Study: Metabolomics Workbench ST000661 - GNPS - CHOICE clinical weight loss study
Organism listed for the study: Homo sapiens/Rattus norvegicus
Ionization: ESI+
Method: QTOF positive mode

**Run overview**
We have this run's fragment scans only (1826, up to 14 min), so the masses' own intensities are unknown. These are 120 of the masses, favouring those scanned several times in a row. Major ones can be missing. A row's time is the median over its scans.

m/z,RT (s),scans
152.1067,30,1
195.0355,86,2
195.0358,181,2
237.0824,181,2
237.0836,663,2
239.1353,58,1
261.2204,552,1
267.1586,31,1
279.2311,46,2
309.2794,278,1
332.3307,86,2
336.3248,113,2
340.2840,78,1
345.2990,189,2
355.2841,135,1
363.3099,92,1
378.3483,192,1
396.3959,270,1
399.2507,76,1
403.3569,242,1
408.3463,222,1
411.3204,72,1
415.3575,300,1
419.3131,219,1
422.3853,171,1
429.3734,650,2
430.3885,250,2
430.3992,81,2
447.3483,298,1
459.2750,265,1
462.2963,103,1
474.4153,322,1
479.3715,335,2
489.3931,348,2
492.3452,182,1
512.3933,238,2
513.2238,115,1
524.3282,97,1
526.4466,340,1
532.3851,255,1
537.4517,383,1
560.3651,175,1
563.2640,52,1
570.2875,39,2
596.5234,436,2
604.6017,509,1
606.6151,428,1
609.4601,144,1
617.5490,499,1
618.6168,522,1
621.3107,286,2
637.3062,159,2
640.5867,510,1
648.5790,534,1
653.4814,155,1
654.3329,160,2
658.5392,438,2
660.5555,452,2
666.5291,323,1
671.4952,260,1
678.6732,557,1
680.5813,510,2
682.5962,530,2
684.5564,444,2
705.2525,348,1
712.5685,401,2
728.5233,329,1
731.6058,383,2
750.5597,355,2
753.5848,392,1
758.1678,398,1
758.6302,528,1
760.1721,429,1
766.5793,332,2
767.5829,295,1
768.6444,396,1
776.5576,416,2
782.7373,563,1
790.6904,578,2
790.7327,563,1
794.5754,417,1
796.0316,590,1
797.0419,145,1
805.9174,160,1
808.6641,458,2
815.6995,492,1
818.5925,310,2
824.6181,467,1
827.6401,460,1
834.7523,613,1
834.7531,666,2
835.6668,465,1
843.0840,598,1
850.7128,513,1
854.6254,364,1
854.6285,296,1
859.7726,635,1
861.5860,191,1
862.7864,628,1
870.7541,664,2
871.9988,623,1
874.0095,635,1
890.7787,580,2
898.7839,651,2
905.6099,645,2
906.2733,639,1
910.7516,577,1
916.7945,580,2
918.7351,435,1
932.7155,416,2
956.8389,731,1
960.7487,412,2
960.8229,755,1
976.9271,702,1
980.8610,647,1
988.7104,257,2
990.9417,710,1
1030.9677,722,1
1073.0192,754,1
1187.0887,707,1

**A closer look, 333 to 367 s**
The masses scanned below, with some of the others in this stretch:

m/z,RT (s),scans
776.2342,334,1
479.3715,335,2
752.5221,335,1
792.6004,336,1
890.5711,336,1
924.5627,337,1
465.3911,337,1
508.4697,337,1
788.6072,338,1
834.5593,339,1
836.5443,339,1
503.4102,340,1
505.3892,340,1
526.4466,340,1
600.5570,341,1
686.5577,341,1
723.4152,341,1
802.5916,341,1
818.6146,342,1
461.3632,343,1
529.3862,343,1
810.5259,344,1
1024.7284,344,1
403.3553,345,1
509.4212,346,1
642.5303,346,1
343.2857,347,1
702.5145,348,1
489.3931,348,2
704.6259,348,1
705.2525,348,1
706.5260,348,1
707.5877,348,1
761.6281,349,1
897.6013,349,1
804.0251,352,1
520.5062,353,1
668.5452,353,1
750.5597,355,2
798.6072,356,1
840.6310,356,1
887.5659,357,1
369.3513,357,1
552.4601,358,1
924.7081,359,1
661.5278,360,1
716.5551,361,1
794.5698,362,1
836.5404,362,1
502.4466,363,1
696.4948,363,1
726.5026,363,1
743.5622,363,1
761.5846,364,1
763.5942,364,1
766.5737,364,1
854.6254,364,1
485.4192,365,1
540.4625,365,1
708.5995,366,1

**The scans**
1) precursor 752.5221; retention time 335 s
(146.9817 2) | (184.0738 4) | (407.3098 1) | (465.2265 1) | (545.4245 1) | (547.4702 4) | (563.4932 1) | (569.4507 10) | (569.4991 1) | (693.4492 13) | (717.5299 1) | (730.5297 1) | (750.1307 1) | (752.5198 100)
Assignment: C40H76NNaO8P+; most likely C40H76NO8P as [M+Na]+. No structure assigned. Class: Glycerophospholipids.
Fragment ions:
- 146.9817: C2H5NaO4P+
- 693.4492: C37H67NaO8P+ (C3H9N lost)
- 752.5198: precursor

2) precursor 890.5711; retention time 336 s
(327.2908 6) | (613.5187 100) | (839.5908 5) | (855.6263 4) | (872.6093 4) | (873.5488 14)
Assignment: [M+NH4]+ of PI 37:4, C46H81O13P (rule-based lipid annotation). Sum composition; the individual chains are not resolved.
Fragment ions:
- 327.2908: C20H39O3+
- 613.5187: C40H69O4+
- 873.5488: C46H82O13P+ (NH3 lost)

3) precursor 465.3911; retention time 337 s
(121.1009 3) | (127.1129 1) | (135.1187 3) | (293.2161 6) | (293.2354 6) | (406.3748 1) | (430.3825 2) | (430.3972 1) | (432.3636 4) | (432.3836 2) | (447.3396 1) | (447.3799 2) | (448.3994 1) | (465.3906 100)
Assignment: Neutral losses: H2O to 447.3799. Fragments with one fitting formula: 121.1009 C9H13+.

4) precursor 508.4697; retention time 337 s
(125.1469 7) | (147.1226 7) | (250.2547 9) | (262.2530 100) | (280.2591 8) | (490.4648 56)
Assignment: Tentatively the lipid Cer 32:2;O2 (C32H61NO3, [M+H]+).
Fragment ions:
- 262.2530: C18H32N+
- 490.4648: C32H60NO2+ (H2O lost)

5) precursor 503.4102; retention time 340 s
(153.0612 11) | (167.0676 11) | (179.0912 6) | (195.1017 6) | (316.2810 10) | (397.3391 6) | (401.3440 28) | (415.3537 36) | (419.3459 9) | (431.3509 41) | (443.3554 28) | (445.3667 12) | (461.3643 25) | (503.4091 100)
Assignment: Neutral losses: C3H6 to 461.3643.

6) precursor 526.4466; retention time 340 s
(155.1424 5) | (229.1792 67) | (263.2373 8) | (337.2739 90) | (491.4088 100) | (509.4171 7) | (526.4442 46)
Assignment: DG 10:0_18:2, C31H56O5, [M+NH4]+; diacylglycerol by its class-specific fragments. Chain lengths come from the fragments; sn-positions and double-bond positions are open.
Fragment ions:
- 155.1424: C10H19O+
- 229.1792: C13H25O3+
- 263.2373: C18H31O+
- 337.2739: C21H37O3+
- 491.4088: C31H55O4+ (H2O + NH3 lost)
- 509.4171: C31H57O5+ (NH3 lost)
- 526.4442: precursor

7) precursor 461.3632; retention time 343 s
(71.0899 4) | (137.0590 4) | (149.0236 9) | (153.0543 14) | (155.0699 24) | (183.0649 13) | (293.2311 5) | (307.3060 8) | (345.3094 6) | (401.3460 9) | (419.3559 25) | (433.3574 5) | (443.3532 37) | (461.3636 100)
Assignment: Ion formula probably C29H49O4+. Another ion of the same compound would help confirm this.
Fragment ions:
- 137.0590: C8H9O2+
- 149.0236: C8H5O3+
- 153.0543: C8H9O3+
- 155.0699: C8H11O3+
- 183.0649: C9H11O4+
- 443.3532: C29H47O3+ (H2O lost)
- 461.3636: precursor

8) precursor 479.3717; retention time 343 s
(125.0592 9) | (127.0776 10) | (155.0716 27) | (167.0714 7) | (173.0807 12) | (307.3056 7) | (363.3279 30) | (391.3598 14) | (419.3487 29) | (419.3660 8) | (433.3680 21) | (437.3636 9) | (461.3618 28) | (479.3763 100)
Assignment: C29H51O5+; most likely C29H50O5 as [M+H]+. No structure assigned.
Fragment ions:
- 125.0592: C7H9O2+
- 167.0714: C9H11O3+
- 173.0807: C8H13O4+
- 363.3279: C24H43O2+
- 433.3680: C28H49O3+ (CH2O2 lost)
- 437.3636: C27H49O4+ (C2H2O lost)
- 461.3618: C29H49O4+ (H2O lost)
- 479.3763: precursor

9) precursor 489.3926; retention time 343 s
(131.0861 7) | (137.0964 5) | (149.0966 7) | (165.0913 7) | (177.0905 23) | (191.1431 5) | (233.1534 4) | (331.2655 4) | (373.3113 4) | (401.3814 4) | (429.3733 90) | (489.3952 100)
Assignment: Composition C31H53O4+; not identified further.
Fragment ions:
- 131.0861: C10H11+
- 137.0964: C9H13O+
- 149.0966: C10H13O+
- 165.0913: C10H13O2+
- 177.0905: C11H13O2+
- 191.1431: C13H19O+
- 233.1534: C15H21O2+
- 331.2655: C22H35O2+
- 373.3113: C25H41O2+
- 429.3733: C29H49O2+ (C2H4O2 lost)
- 489.3952: precursor

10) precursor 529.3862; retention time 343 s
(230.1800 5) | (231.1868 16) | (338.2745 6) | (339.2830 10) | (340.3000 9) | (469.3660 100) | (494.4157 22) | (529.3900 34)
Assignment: Ion formula probably C31H54NaO5+.
Fragment ions:
- 469.3660: C29H50NaO3+ (C2H4O2 lost)
- 529.3900: precursor

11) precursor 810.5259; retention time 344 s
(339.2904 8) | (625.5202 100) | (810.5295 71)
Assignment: Composition C44H77NO10P+; not identified further. Class: Glycerophospholipids.
Fragment ions:
- 339.2904: C21H39O3+
- 810.5295: precursor

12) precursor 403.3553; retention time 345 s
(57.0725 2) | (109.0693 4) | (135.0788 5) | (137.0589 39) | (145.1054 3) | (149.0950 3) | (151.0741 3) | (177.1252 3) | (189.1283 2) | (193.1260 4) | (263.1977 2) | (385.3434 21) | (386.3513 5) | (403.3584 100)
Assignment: Tentative formulas, best first: C25H48NaO2+, score 0.08.

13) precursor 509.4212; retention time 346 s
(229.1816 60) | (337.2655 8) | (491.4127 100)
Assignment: Ion formula probably C31H57O5+.
Fragment ions:
- 491.4127: C31H55O4+ (H2O lost)

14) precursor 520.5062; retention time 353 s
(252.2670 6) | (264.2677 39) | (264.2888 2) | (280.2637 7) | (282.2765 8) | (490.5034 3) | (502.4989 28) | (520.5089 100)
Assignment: Level 3: Cer 18:1;O2/16:0 | C34H67NO3 | [M+H-H2O]+. Double-bond positions are not determined.
Fragment ions:
- 264.2677: C18H34N+
- 280.2637: C18H34NO+
- 502.4989: C34H64NO+ (H2O lost)
- 520.5089: precursor

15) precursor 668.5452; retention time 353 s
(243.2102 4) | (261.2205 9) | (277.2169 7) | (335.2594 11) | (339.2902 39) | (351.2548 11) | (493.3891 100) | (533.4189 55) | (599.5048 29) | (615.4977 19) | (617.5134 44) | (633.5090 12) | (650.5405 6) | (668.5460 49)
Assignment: Ion formula probably C39H74NO7+.
Fragment ions:
- 243.2102: C18H27+
- 261.2205: C18H29O+
- 277.2169: C18H29O2+
- 335.2594: C21H35O3+
- 339.2902: C21H39O3+
- 351.2548: C21H35O4+
- 493.3891: C30H53O5+
- 615.4977: C39H67O5+ (2 H2O + NH3 lost)
- 633.5090: C39H69O6+ (H2O + NH3 lost)
- 668.5460: precursor

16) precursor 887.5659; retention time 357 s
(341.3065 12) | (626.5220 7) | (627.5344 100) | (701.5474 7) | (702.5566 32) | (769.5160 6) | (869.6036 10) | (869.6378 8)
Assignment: C47H84O13P+; most likely C47H83O13P as [M+H]+. No structure assigned. Class: Glycerophospholipids.
Fragment ions:
- 341.3065: C21H41O3+
- 627.5344: C41H71O4+
- 701.5474: C40H78O7P+
- 769.5160: C46H74O7P+

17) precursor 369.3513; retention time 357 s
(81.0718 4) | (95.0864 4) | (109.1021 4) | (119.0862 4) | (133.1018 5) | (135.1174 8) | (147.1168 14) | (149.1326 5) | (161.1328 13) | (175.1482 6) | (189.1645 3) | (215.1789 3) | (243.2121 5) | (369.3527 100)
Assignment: Composition C27H45+; not identified further. Class: Steroids and steroid derivatives.
Fragment ions:
- 95.0864: C7H11+
- 109.1021: C8H13+
- 119.0862: C9H11+
- 133.1018: C10H13+
- 135.1174: C10H15+
- 147.1168: C11H15+
- 149.1326: C11H17+
- 161.1328: C12H17+
- 175.1482: C13H19+
- 189.1645: C14H21+
- 215.1789: C16H23+
- 243.2121: C18H27+
- 369.3527: precursor

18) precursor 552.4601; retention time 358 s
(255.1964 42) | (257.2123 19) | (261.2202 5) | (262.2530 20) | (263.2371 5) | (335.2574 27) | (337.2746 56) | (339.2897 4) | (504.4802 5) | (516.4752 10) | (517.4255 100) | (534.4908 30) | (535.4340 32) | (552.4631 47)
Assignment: Fragments are those of a diacylglycerol. Mass fits DG 30:3, C33H58O5, as [M+NH4]+.
Fragment ions:
- 255.1964: C15H27O3+
- 257.2123: C15H29O3+
- 261.2202: C18H29O+
- 262.2530: C18H32N+
- 263.2371: C18H31O+
- 335.2574: C21H35O3+
- 337.2746: C21H37O3+
- 339.2897: C21H39O3+
- 517.4255: C33H57O4+ (H2O + NH3 lost)
- 535.4340: C33H59O5+ (NH3 lost)
- 552.4631: precursor

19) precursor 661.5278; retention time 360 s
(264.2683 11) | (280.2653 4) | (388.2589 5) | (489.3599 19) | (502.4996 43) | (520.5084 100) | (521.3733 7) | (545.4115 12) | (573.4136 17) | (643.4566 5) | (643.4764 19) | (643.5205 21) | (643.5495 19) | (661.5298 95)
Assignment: Tentatively the lipid PE-Cer 34:1;O2 (C36H73N2O6P, [M+H]+).
Fragment ions:
- 264.2683: C18H34N+
- 280.2653: C18H34NO+
- 388.2589: C20H39NO4P+
- 502.4996: C34H64NO+
- 520.5084: C34H66NO2+
- 521.3733: C26H54N2O6P+
- 545.4115: C29H58N2O5P+
- 643.5205: C36H72N2O5P+ (H2O lost)
- 661.5298: precursor

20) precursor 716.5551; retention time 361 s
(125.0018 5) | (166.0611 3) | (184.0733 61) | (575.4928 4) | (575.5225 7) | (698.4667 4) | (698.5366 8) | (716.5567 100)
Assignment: Lipid: PC O-32:2 (C40H78NO7P, [M+H]+).
Fragment ions:
- 184.0733: C5H15NO4P+
- 716.5567: precursor

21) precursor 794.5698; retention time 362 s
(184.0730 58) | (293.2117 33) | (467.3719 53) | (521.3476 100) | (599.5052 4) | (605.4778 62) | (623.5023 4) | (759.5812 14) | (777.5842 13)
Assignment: Composition C45H81NO8P+; not identified further.

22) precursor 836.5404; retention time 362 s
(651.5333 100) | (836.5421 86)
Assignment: PS 40:6, C46H78NO10P, [M+H]+; phosphatidylserine by its class-specific fragments. Sum composition; the individual chains are not resolved.

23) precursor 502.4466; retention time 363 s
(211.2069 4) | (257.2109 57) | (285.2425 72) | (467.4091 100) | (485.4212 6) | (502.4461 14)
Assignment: diacylglycerol; DG 12:0_14:0; C29H56O5; [M+NH4]+. The spectrum gives chain length, not branching or attachment site.
Fragment ions:
- 211.2069: C14H27O+
- 257.2109: C15H29O3+
- 285.2425: C17H33O3+
- 467.4091: C29H55O4+ (H2O + NH3 lost)
- 485.4212: C29H57O5+ (NH3 lost)
- 502.4461: precursor

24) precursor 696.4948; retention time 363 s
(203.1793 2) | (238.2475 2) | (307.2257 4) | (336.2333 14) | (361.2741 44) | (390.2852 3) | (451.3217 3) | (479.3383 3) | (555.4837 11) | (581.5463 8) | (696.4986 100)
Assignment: Tentatively the lipid PE O-34:5 (C39H70NO7P, [M+H]+).
Fragment ions:
- 203.1793: C15H23+
- 307.2257: C19H31O3+
- 336.2333: C23H30NO+
- 361.2741: C23H37O3+
- 696.4986: precursor

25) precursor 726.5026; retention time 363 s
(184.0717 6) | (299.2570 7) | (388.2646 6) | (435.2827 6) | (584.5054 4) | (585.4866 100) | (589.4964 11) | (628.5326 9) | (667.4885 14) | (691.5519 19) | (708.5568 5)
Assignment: Composition C40H73NO8P+; not identified further. Class: Glycerophospholipids.
Fragment ions:
- 299.2570: C18H35O3+
- 388.2646: C27H34NO+
- 584.5054: C38H66NO3+
- 585.4866: C38H65O4+
- 589.4964: C34H70O5P+
- 628.5326: C40H70NO4+ (H3PO4 lost)

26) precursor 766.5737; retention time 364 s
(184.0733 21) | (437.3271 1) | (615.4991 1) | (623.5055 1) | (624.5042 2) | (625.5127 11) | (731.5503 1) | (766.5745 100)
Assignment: Lipid: PC O-36:5 (C44H80NO7P, [M+H]+).
Fragment ions:
- 184.0733: C5H15NO4P+
- 623.5055: C41H67O4+
- 766.5745: precursor

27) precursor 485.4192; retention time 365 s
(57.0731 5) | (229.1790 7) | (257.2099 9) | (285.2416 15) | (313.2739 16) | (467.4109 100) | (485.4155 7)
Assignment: Elutes with scan 23, and the two masses fit one molecule, C29H56O5, as [M+NH4]+ there and [M+H]+ here. The ion is then C29H57O5+.
Fragment ions:
- 229.1790: C13H25O3+
- 257.2099: C15H29O3+
- 285.2416: C17H33O3+
- 313.2739: C19H37O3+
- 467.4109: C29H55O4+ (H2O lost)
- 485.4155: precursor

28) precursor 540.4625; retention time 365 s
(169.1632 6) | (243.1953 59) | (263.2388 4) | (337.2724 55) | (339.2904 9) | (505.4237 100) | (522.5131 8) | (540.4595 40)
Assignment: diacylglycerol; DG 11:0_18:2; C32H58O5; [M+NH4]+.
Fragment ions:
- 243.1953: C14H27O3+
- 263.2388: C18H31O+
- 337.2724: C21H37O3+
- 339.2904: C21H39O3+
- 505.4237: C32H57O4+ (H2O + NH3 lost)
- 540.4595: precursor

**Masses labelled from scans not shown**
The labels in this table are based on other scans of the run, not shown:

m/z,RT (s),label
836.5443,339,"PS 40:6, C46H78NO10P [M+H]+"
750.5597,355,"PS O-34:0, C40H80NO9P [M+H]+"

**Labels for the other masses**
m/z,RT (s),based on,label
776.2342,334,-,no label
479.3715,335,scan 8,probably C29H50O5 [M+H]+
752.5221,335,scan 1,probably C40H76NO8P [M+Na]+
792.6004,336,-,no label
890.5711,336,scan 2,"PI 37:4, C46H81O13P [M+NH4]+"
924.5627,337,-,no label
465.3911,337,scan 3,no label
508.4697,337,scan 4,"tentatively Cer 32:2;O2, C32H61NO3 [M+H]+"
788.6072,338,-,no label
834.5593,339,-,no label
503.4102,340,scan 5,no label
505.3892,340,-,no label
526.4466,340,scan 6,"DG 10:0_18:2, C31H56O5 [M+NH4]+"
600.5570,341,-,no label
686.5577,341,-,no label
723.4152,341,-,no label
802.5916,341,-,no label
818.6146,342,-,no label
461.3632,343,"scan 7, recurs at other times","tentatively C29H49O4+ (perhaps background, or a peak's tail)"
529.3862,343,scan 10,tentatively C31H54NaO5+
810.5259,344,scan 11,C44H77NO10P+
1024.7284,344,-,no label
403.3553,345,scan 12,no label
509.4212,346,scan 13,tentatively C31H57O5+
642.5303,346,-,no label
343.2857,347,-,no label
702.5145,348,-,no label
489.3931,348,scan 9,C31H53O4+
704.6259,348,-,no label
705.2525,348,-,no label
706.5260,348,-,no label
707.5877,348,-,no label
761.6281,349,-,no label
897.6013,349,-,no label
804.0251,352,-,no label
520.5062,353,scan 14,"Cer 18:1;O2/16:0, C34H67NO3 [M+H-H2O]+"
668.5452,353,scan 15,tentatively C39H74NO7+
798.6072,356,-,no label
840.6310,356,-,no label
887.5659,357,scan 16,probably C47H83O13P [M+H]+
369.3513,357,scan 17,C27H45+
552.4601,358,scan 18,"DG 30:3, C33H58O5 [M+NH4]+"
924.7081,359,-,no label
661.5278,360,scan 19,"tentatively PE-Cer 34:1;O2, C36H73N2O6P [M+H]+"
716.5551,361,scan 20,"PC O-32:2, C40H78NO7P [M+H]+"
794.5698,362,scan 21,probably C45H81NO8P+
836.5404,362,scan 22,"PS 40:6, C46H78NO10P [M+H]+"
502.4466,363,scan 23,"DG 12:0_14:0, C29H56O5 [M+NH4]+"
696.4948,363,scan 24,"tentatively PE O-34:5, C39H70NO7P [M+H]+"
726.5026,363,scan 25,C40H73NO8P+
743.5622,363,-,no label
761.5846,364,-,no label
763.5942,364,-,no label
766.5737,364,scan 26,"PC O-36:5, C44H80NO7P [M+H]+"
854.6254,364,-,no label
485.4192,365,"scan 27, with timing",probably [M+H]+ of the molecule that gives 502.4466 (DG 12:0_14:0)
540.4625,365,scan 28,"DG 11:0_18:2, C32H58O5 [M+NH4]+"
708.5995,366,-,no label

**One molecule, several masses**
- At 363 s, 2 masses probably come from one molecule, DG 12:0_14:0 (C29H56O5): 502.4466 [M+NH4]+ and 485.4192 [M+H]+.